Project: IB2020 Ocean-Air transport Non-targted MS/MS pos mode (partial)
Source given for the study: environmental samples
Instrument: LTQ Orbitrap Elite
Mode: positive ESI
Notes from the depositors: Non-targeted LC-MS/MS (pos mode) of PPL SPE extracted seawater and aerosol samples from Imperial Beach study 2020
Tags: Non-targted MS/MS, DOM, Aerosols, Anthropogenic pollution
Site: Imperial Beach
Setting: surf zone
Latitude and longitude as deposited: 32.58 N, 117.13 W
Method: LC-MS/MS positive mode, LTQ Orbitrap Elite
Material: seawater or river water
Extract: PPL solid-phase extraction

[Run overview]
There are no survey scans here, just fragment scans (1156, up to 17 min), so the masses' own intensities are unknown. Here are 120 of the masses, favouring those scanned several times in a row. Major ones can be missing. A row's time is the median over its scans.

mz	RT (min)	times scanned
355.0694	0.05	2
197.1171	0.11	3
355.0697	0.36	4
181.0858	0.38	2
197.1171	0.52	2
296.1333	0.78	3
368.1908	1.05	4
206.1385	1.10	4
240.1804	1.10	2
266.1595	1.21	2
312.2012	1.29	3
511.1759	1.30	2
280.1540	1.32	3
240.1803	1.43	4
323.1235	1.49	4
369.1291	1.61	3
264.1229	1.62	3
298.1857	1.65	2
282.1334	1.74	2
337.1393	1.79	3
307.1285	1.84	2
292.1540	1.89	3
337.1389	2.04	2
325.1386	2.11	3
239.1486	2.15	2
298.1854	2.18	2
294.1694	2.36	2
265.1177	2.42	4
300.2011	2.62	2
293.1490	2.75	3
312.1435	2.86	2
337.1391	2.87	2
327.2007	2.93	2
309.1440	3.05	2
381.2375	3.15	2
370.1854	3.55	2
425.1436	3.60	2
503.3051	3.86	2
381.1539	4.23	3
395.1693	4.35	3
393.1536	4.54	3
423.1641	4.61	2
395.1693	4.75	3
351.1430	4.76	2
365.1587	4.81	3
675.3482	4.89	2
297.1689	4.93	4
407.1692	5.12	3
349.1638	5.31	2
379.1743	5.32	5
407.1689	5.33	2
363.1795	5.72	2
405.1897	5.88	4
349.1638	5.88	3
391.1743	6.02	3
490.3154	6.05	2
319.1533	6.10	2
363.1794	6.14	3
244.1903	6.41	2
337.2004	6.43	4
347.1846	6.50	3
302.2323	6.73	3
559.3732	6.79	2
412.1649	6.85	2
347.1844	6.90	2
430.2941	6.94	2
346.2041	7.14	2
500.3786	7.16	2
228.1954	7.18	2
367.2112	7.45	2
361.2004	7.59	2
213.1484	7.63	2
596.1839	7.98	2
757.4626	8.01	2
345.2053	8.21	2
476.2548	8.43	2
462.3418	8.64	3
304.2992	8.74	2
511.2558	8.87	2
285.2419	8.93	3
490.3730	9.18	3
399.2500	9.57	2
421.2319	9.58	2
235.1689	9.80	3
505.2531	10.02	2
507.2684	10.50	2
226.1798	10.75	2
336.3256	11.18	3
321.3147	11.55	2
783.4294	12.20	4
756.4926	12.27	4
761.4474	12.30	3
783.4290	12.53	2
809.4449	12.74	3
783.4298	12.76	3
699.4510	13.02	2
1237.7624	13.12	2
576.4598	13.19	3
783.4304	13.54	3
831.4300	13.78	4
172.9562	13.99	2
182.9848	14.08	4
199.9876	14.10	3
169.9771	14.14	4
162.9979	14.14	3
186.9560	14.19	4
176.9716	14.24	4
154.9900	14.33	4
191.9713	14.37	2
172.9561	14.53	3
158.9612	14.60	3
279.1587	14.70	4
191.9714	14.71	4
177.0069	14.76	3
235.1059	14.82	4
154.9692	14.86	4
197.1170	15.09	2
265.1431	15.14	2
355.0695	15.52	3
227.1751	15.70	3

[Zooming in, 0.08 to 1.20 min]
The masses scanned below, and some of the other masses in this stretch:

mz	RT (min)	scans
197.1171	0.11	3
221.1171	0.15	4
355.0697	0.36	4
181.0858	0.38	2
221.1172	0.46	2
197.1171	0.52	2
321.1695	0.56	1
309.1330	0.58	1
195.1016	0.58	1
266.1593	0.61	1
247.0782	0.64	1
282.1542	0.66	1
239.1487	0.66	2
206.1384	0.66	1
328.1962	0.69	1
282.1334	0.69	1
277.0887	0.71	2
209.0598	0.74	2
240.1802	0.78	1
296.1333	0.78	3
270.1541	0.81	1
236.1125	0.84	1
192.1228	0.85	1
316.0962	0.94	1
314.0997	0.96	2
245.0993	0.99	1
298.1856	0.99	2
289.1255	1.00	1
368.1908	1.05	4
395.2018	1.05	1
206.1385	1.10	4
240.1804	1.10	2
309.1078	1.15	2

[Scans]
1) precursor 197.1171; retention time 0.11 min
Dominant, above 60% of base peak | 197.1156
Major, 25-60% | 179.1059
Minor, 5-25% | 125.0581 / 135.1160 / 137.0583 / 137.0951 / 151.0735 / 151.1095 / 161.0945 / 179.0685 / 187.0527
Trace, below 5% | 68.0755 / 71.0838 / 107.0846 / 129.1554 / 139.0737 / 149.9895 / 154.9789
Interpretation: [M+H]+ of C11H16O3; a weak lead is Loliolide, CC1(C)CC(O)CC2(C)OC(=O)C=C12 or something close to it. This scan alone may not settle the call.
Chance of each structure for C11H16O3 [M+H]+:
- Loliolide, CC1(C)CC(O)CC2(C)OC(=O)C=C12 (44%)
- something else (56%)
Peaks:
- 107.0846 = C8H11+ (C3H6O3 lost)
- 125.0581 = C7H9O2+ (C4H8O lost)
- 135.1160 = C10H15+ (CH2O3 lost)
- 137.0583 = C8H9O2+ (C3H8O lost)
- 137.0951 = C9H13O+ (C2H4O2 lost)
- 139.0737 = C8H11O2+ (C3H6O lost)
- 161.0945 = C11H13O+ (2 H2O lost)
- 179.1059 = C11H15O2+ (H2O lost)
- 197.1156 = C11H17O3+ precursor

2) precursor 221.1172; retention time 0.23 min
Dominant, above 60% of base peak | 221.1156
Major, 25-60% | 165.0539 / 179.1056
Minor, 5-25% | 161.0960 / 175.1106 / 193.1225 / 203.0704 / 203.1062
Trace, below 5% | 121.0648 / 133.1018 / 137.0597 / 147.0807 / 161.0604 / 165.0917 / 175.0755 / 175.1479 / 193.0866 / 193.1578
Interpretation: Ion C13H17O3+, likely [M+H]+ of C13H16O3; structure open.
Peaks:
- 121.0648 = C8H9O+
- 137.0597 = C8H9O2+ (C5H8O lost)
- 161.0960 = C11H13O+ (C2H4O2 lost)
- 165.0539 = C9H9O3+ (C4H8 lost)
- 175.1106 = C12H15O+ (CH2O2 lost)
- 179.1056 = C11H15O2+ (C2H2O lost)
- 203.1062 = C13H15O2+ (H2O lost)
- 221.1156 = C13H17O3+ precursor

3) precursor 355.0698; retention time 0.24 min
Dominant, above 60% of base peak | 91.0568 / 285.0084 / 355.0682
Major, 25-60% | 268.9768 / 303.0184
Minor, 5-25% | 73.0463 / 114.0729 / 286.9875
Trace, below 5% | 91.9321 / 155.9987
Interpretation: Reads as siloxane background ion. This scan alone may not settle the call.

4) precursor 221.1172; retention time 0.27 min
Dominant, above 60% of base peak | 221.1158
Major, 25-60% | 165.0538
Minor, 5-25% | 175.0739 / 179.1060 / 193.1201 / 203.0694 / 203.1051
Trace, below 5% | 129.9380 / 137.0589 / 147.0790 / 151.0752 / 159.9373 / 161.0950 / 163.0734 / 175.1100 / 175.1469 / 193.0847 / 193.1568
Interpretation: Ion C13H17O3+, likely [M+H]+ of C13H16O3; structure open.
Peaks:
- 137.0589 = C8H9O2+ (C5H8O lost)
- 147.0790 = C10H11O+ (C3H6O2 lost)
- 151.0752 = C9H11O2+ (C4H6O lost)
- 161.0950 = C11H13O+ (C2H4O2 lost)
- 165.0538 = C9H9O3+ (C4H8 lost)
- 175.0739 = C11H11O2+ (C2H6O lost)
- 175.1100 = C12H15O+ (CH2O2 lost)
- 179.1060 = C11H15O2+ (C2H2O lost)
- 193.0847 = C11H13O3+ (C2H4 lost)
- 203.1051 = C13H15O2+ (H2O lost)
- 221.1158 = C13H17O3+ precursor

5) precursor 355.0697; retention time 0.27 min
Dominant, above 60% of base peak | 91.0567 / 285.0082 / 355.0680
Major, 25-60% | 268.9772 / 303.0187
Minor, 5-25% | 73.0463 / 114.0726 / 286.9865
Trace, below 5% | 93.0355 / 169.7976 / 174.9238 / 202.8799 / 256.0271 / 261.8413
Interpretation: Reads as siloxane background ion.

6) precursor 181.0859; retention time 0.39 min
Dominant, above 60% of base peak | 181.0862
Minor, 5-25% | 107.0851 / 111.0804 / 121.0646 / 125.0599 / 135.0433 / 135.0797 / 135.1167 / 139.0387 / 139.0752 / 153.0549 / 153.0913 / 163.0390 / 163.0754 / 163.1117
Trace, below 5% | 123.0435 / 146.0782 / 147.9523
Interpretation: Ion C10H13O3+, likely [M+H]+ of C10H12O3; structure open. This scan alone may not settle the call.
Chance of each structure for C10H12O3 [M+H]+:
- Anisyl acetate, COc1ccc(COC(C)=O)cc1 (20%)
- COc1ccc(CCC(=O)O)cc1 (3%)
- something else (77%)
Peaks:
- 107.0851 = C8H11+ (C2H2O3 lost)
- 111.0804 = C7H11O+ (C3H2O2 lost)
- 121.0646 = C8H9O+ (C2H4O2 lost)
- 123.0435 = C7H7O2+ (C3H6O lost)
- 125.0599 = C7H9O2+ (C3H4O lost)
- 135.0433 = C8H7O2+ (C2H6O lost)
- 135.0797 = C9H11O+ (CH2O2 lost)
- 139.0387 = C7H7O3+ (C3H6 lost)
- 139.0752 = C8H11O2+ (C2H2O lost)
- 163.0754 = C10H11O2+ (H2O lost)
- 181.0862 = C10H13O3+ precursor

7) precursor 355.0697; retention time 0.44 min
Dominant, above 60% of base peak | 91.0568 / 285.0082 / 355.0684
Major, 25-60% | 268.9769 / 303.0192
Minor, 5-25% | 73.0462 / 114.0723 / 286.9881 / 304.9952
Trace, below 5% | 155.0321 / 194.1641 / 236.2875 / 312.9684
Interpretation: Reads as siloxane background ion. This scan alone may not settle the call.

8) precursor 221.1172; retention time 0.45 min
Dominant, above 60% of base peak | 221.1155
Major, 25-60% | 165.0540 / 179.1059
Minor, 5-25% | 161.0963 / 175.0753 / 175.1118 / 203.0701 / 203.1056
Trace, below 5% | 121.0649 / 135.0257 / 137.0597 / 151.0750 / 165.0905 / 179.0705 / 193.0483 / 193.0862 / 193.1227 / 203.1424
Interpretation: Ion C13H17O3+, likely [M+H]+ of C13H16O3; structure open. This scan alone may not settle the call.
Peaks:
- 121.0649 = C8H9O+
- 137.0597 = C8H9O2+ (C5H8O lost)
- 151.0750 = C9H11O2+ (C4H6O lost)
- 165.0540 = C9H9O3+ (C4H8 lost)
- 165.0905 = C10H13O2+ (C3H4O lost)
- 175.0753 = C11H11O2+ (C2H6O lost)
- 179.1059 = C11H15O2+ (C2H2O lost)
- 203.1056 = C13H15O2+ (H2O lost)
- 221.1155 = C13H17O3+ precursor

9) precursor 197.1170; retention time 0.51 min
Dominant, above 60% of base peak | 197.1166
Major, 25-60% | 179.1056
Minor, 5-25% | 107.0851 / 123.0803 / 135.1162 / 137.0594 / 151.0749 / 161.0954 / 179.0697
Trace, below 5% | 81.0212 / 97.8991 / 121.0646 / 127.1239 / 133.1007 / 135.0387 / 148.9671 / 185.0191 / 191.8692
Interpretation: Tentatively Loliolide, CC1(C)CC(O)CC2(C)OC(=O)C=C12 (C11H16O3, [M+H]+).
Chance of each structure for C11H16O3 [M+H]+:
- Loliolide, CC1(C)CC(O)CC2(C)OC(=O)C=C12 (59%)
- something else (41%)
Peaks:
- 107.0851 = C8H11+ (C3H6O3 lost)
- 121.0646 = C8H9O+ (C3H8O2 lost)
- 123.0803 = C8H11O+ (C3H6O2 lost)
- 133.1007 = C10H13+ (CH2O2 + H2O lost)
- 135.1162 = C10H15+ (CH2O3 lost)
- 137.0594 = C8H9O2+ (C3H8O lost)
- 151.0749 = C9H11O2+ (C2H6O lost)
- 161.0954 = C11H13O+ (2 H2O lost)
- 179.1056 = C11H15O2+ (H2O lost)
- 197.1166 = C11H17O3+ precursor

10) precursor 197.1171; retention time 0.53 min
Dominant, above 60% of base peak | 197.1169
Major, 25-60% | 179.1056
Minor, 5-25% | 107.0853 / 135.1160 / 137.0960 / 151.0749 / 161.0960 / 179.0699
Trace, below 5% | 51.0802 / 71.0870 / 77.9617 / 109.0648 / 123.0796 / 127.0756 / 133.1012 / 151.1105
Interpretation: Tentatively Loliolide, CC1(C)CC(O)CC2(C)OC(=O)C=C12 (C11H16O3, [M+H]+).
Chance of each structure for C11H16O3 [M+H]+:
- Loliolide, CC1(C)CC(O)CC2(C)OC(=O)C=C12 (59%)
- something else (41%)
Peaks:
- 107.0853 = C8H11+ (C3H6O3 lost)
- 109.0648 = C7H9O+ (C4H8O2 lost)
- 123.0796 = C8H11O+ (C3H6O2 lost)
- 127.0756 = C7H11O2+ (C4H6O lost)
- 133.1012 = C10H13+ (CH2O2 + H2O lost)
- 135.1160 = C10H15+ (CH2O3 lost)
- 137.0960 = C9H13O+ (C2H4O2 lost)
- 151.0749 = C9H11O2+ (C2H6O lost)
- 151.1105 = C10H15O+ (CH2O2 lost)
- 161.0960 = C11H13O+ (2 H2O lost)
- 179.1056 = C11H15O2+ (H2O lost)
- 197.1169 = C11H17O3+ precursor

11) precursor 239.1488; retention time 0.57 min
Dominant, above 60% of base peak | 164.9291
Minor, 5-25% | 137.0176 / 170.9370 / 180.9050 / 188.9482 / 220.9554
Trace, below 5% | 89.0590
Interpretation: Ion formula C10H23O6+; adduct and structure open. This scan alone may not settle the call. Much of the strong signal is not assigned to this ion.

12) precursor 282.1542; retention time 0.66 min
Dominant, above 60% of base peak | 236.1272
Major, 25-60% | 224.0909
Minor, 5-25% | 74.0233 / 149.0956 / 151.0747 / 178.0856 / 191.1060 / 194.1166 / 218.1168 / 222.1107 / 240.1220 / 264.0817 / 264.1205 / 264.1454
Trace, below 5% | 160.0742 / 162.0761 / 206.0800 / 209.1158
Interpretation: By mass alone: 74.0233 C2H4NO2+. No confident formula. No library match.

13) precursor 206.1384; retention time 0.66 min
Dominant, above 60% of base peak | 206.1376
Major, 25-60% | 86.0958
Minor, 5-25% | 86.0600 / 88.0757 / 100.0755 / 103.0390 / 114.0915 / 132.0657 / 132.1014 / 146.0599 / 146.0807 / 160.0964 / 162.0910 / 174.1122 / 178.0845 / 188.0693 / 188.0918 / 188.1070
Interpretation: [M+H]+ of C9H19NO4; a weak lead is CC(C)CC(NC(C)C(O)O)C(=O)O or something close to it.
Chance of each structure for C9H19NO4 [M+H]+:
- CC(C)CC(NC(C)C(O)O)C(=O)O (38%)
- CCC(C)C(NC(C)C(O)O)C(=O)O (8%)
- something else (54%)
Peaks:
- 86.0600 = C4H8NO+
- 86.0958 = C5H12N+
- 88.0757 = C4H10NO+
- 100.0755 = C5H10NO+
- 103.0390 = C4H7O3+
- 114.0915 = C6H12NO+ (C3H8O3 lost)
- 132.0657 = C5H10NO3+ (C4H10O lost)
- 132.1014 = C6H14NO2+ (C3H6O2 lost)
- 146.0807 = C6H12NO3+ (C3H8O lost)
- 160.0964 = C7H14NO3+ (C2H6O lost)
- 174.1122 = C8H16NO3+ (CH4O lost)
- 206.1376 = C9H20NO4+ precursor

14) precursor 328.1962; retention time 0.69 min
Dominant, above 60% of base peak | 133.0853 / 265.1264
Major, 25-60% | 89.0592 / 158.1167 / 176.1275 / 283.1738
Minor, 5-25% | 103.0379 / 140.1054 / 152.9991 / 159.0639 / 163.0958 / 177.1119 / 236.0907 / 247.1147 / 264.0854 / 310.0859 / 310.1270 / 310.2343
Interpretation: Best ion formula, uncertain: C13H30NO8+.
Peaks:
- 89.0592 = C4H9O2+
- 103.0379 = C4H7O3+
- 133.0853 = C6H13O3+
- 158.1167 = C8H16NO2+
- 159.0639 = C7H11O4+
- 163.0958 = C7H15O4+
- 176.1275 = C8H18NO3+
- 177.1119 = C8H17O4+
- 265.1264 = C11H21O7+
- 283.1738 = C12H27O7+ (CH3NO lost)

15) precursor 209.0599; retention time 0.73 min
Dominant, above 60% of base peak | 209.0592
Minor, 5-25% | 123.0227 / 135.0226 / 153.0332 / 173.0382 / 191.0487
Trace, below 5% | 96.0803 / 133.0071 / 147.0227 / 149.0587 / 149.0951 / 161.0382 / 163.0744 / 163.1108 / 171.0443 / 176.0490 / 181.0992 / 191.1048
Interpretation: Neutral losses: H2O to 191.0487, 2 H2O to 173.0382. No confident formula. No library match.

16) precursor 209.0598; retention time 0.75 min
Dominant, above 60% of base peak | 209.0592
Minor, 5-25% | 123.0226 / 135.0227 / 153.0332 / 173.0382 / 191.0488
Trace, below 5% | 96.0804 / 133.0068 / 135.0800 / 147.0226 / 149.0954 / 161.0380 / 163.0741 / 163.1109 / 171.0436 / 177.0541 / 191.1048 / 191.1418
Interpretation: Neutral losses: H2O to 191.0488, 2 H2O to 173.0382. By mass alone: 135.0800 C9H11O+. No confident formula. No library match.

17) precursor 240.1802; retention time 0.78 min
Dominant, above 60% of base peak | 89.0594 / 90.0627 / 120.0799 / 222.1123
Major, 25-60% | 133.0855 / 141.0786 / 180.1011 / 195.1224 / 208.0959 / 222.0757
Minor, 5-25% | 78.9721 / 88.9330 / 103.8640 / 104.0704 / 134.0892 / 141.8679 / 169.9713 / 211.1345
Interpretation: Ion formula C10H26NO5+; adduct and structure open. This scan alone may not settle the call.

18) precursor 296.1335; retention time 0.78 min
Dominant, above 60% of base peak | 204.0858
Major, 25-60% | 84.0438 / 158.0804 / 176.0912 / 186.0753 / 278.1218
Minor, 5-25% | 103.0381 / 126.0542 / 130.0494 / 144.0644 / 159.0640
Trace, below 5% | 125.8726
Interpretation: Tentatively bis(2,3-dihydroxypropyl) (2S)-2-aminopentanedioate, NC(CCC(=O)OCC(O)CO)C(=O)OCC(O)CO (C11H21NO8, [M+H]+). Class: Carboxylic acids and derivatives.
Chance of each structure for C11H21NO8 [M+H]+:
- bis(2,3-dihydroxypropyl) (2S)-2-aminopentanedioate, NC(CCC(=O)OCC(O)CO)C(=O)OCC(O)CO (63%)
- something else (37%)
Peaks:
- 84.0438 = C4H6NO+
- 103.0381 = C4H7O3+
- 126.0542 = C6H8NO2+
- 130.0494 = C5H8NO3+
- 144.0644 = C6H10NO3+
- 158.0804 = C7H12NO3+
- 159.0640 = C7H11O4+
- 176.0912 = C7H14NO4+
- 186.0753 = C8H12NO4+
- 204.0858 = C8H14NO5+ (C3H8O3 lost)
- 278.1218 = C11H20NO7+ (H2O lost)

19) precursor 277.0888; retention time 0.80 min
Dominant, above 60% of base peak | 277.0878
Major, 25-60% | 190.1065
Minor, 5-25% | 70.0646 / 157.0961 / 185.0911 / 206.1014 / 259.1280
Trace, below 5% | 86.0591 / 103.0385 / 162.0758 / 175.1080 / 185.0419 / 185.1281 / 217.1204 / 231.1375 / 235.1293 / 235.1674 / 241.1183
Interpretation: By mass alone: 157.0961 C7H13N2O2+, 103.0385 C4H7O3+, 70.0646 C4H8N+. Possible markers: 70.0646 (proline immonium). No confident formula. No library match.

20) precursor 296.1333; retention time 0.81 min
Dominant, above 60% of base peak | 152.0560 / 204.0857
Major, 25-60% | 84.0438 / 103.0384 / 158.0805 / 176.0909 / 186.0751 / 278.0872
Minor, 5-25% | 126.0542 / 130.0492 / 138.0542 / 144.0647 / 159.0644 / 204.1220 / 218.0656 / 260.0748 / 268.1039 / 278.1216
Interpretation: Tentatively bis(2,3-dihydroxypropyl) (2S)-2-aminopentanedioate, NC(CCC(=O)OCC(O)CO)C(=O)OCC(O)CO (C11H21NO8, [M+H]+). Class: Carboxylic acids and derivatives.
Chance of each structure for C11H21NO8 [M+H]+:
- bis(2,3-dihydroxypropyl) (2S)-2-aminopentanedioate, NC(CCC(=O)OCC(O)CO)C(=O)OCC(O)CO (61%)
- something else (39%)
Peaks:
- 84.0438 = C4H6NO+
- 103.0384 = C4H7O3+
- 126.0542 = C6H8NO2+
- 130.0492 = C5H8NO3+
- 138.0542 = C7H8NO2+
- 144.0647 = C6H10NO3+
- 158.0805 = C7H12NO3+
- 159.0644 = C7H11O4+
- 176.0909 = C7H14NO4+
- 186.0751 = C8H12NO4+
- 204.0857 = C8H14NO5+ (C3H8O3 lost)
- 204.1220 = C9H18NO4+ (C2H4O4 lost)
- 218.0656 = C8H12NO6+
- 278.1216 = C11H20NO7+ (H2O lost)

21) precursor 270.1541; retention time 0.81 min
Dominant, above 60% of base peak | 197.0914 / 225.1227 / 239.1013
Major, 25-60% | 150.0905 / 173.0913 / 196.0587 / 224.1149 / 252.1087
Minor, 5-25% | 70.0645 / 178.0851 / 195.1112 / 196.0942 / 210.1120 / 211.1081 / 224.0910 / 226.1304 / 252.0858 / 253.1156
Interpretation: By mass alone: 173.0913 C7H13N2O3+, 70.0645 C4H8N+. Possible markers: 70.0645 (proline immonium). No confident formula. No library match.

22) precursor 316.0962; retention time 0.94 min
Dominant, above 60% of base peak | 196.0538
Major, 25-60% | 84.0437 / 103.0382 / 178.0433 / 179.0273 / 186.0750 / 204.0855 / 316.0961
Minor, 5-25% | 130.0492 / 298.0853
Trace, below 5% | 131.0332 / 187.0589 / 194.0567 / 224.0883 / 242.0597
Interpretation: Neutral losses: H2O to 298.0853. By mass alone: 130.0492 C5H8NO3+, 103.0382 C4H7O3+, 84.0437 C4H6NO+. Possible markers: 84.0437 (glutamate or glutamine fragment). No confident formula. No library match.

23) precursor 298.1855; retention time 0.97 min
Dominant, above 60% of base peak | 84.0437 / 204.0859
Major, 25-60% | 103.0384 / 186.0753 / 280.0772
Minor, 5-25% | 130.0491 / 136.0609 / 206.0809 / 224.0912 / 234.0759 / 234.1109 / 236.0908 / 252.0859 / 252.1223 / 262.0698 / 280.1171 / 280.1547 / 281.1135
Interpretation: Best ion formula, uncertain: C12H28NO7+. This spectrum alone may not be enough to confirm it.

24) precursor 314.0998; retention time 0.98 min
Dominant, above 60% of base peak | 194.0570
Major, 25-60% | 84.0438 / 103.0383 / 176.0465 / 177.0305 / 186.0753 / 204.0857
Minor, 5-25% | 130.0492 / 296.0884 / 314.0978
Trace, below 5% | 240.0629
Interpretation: Neutral losses: H2O to 296.0884. Tentative formulas, best first: C10H21NO8P+, score 0.82. If right, neutral C10H20NO8P, [M+H]+. If C10H21NO8P+: fragments: 296.0884 C10H19NO7P+, 204.0857 C8H14NO5+, 194.0570 C6H13NO4P+, 186.0753 C8H12NO4+, 177.0305 C6H10O4P+, 176.0465 C6H11NO3P+, 130.0492 C5H8NO3+, 103.0383 C4H7O3+, 84.0438 C4H6NO+. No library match.

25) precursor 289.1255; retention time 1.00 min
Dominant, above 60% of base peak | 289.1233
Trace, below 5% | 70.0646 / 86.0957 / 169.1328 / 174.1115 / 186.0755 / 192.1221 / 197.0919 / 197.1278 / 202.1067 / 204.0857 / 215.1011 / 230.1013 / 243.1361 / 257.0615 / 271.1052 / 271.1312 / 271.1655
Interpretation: By mass alone: 169.1328 C9H17N2O+, 86.0957 C5H12N+, 70.0646 C4H8N+. Possible markers: 86.0957 (leucine or isoleucine immonium), 70.0646 (proline immonium). No confident formula. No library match.

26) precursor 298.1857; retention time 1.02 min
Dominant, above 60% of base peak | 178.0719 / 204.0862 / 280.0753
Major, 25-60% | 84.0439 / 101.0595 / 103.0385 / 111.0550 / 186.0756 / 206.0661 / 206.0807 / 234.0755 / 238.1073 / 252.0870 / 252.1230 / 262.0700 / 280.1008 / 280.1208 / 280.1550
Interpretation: By mass alone: 111.0550 C5H7N2O+, 84.0439 C4H6NO+. Possible markers: 84.0439 (glutamate or glutamine fragment). No confident formula. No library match.

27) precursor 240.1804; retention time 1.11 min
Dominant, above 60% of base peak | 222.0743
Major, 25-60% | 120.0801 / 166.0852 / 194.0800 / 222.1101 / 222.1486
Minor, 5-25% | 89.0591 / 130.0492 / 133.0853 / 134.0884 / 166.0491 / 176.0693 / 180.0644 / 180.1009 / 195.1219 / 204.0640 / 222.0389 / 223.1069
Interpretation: Ion formula C10H26NO5+; adduct and structure open. This scan alone may not settle the call.

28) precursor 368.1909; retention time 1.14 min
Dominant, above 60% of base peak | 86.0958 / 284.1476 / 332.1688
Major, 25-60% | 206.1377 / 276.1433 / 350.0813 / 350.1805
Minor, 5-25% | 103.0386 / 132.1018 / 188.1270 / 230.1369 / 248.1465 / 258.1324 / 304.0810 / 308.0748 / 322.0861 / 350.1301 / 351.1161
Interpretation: Ion C15H30NO9+, likely [M+H]+ of C15H29NO9; structure open.
Peaks:
- 86.0958 = C5H12N+
- 103.0386 = C4H7O3+
- 132.1018 = C6H14NO2+
- 188.1270 = C9H18NO3+
- 206.1377 = C9H20NO4+
- 230.1369 = C11H20NO4+
- 258.1324 = C12H20NO5+
- 276.1433 = C12H22NO6+ (C3H8O3 lost)
- 284.1476 = C14H22NO5+
- 332.1688 = C15H26NO7+ (2 H2O lost)

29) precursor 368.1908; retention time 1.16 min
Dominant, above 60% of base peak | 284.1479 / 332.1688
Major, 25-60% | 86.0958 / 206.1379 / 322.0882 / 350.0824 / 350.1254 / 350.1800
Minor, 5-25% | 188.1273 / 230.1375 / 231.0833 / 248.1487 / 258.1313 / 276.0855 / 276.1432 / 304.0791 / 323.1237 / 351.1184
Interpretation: Ion C15H30NO9+, likely [M+H]+ of C15H29NO9; structure open.
Peaks:
- 86.0958 = C5H12N+
- 188.1273 = C9H18NO3+
- 206.1379 = C9H20NO4+
- 230.1375 = C11H20NO4+
- 248.1487 = C11H22NO5+
- 258.1313 = C12H20NO5+
- 276.1432 = C12H22NO6+ (C3H8O3 lost)
- 284.1479 = C14H22NO5+
- 332.1688 = C15H26NO7+ (2 H2O lost)
- 350.1800 = C15H28NO8+ (H2O lost)

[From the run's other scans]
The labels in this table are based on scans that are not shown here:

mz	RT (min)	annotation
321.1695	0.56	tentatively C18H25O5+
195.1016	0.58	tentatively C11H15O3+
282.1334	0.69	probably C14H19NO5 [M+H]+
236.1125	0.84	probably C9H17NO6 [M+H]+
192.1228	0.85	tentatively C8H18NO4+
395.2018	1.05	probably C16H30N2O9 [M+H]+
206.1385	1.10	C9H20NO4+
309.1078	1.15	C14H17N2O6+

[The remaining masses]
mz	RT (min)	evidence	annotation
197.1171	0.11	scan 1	tentatively Loliolide or an isomer, C11H16O3 [M+H]+
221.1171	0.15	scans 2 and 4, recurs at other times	probably C13H16O3 [M+H]+ (perhaps background, or a peak's tail)
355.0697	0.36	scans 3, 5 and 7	probably a siloxane background ion
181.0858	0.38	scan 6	probably C10H12O3 [M+H]+
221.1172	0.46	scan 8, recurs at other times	probably C13H16O3 [M+H]+ (perhaps background, or a peak's tail)
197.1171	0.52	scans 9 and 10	tentatively Loliolide, C11H16O3 [M+H]+
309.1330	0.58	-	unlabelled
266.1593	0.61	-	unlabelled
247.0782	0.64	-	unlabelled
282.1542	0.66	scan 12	unlabelled
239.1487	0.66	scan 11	probably C10H23O6+ (the spectrum may be mixed)
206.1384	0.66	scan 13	tentatively CC(C)CC(NC(C)C(O)O)C(=O)O or an isomer, C9H19NO4 [M+H]+
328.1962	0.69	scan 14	tentatively C13H30NO8+
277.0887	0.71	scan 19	unlabelled
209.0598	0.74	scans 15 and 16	unlabelled
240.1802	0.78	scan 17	probably C10H26NO5+
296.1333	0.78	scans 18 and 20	tentatively bis(2,3-dihydroxypropyl) (2S)-2-aminopentanedioate, C11H21NO8 [M+H]+
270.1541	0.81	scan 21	unlabelled
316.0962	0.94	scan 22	unlabelled
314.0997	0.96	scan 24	unlabelled
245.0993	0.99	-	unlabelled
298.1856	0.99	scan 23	tentatively C12H28NO7+
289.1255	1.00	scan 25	unlabelled
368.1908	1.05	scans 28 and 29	probably C15H29NO9 [M+H]+
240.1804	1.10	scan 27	probably C10H26NO5+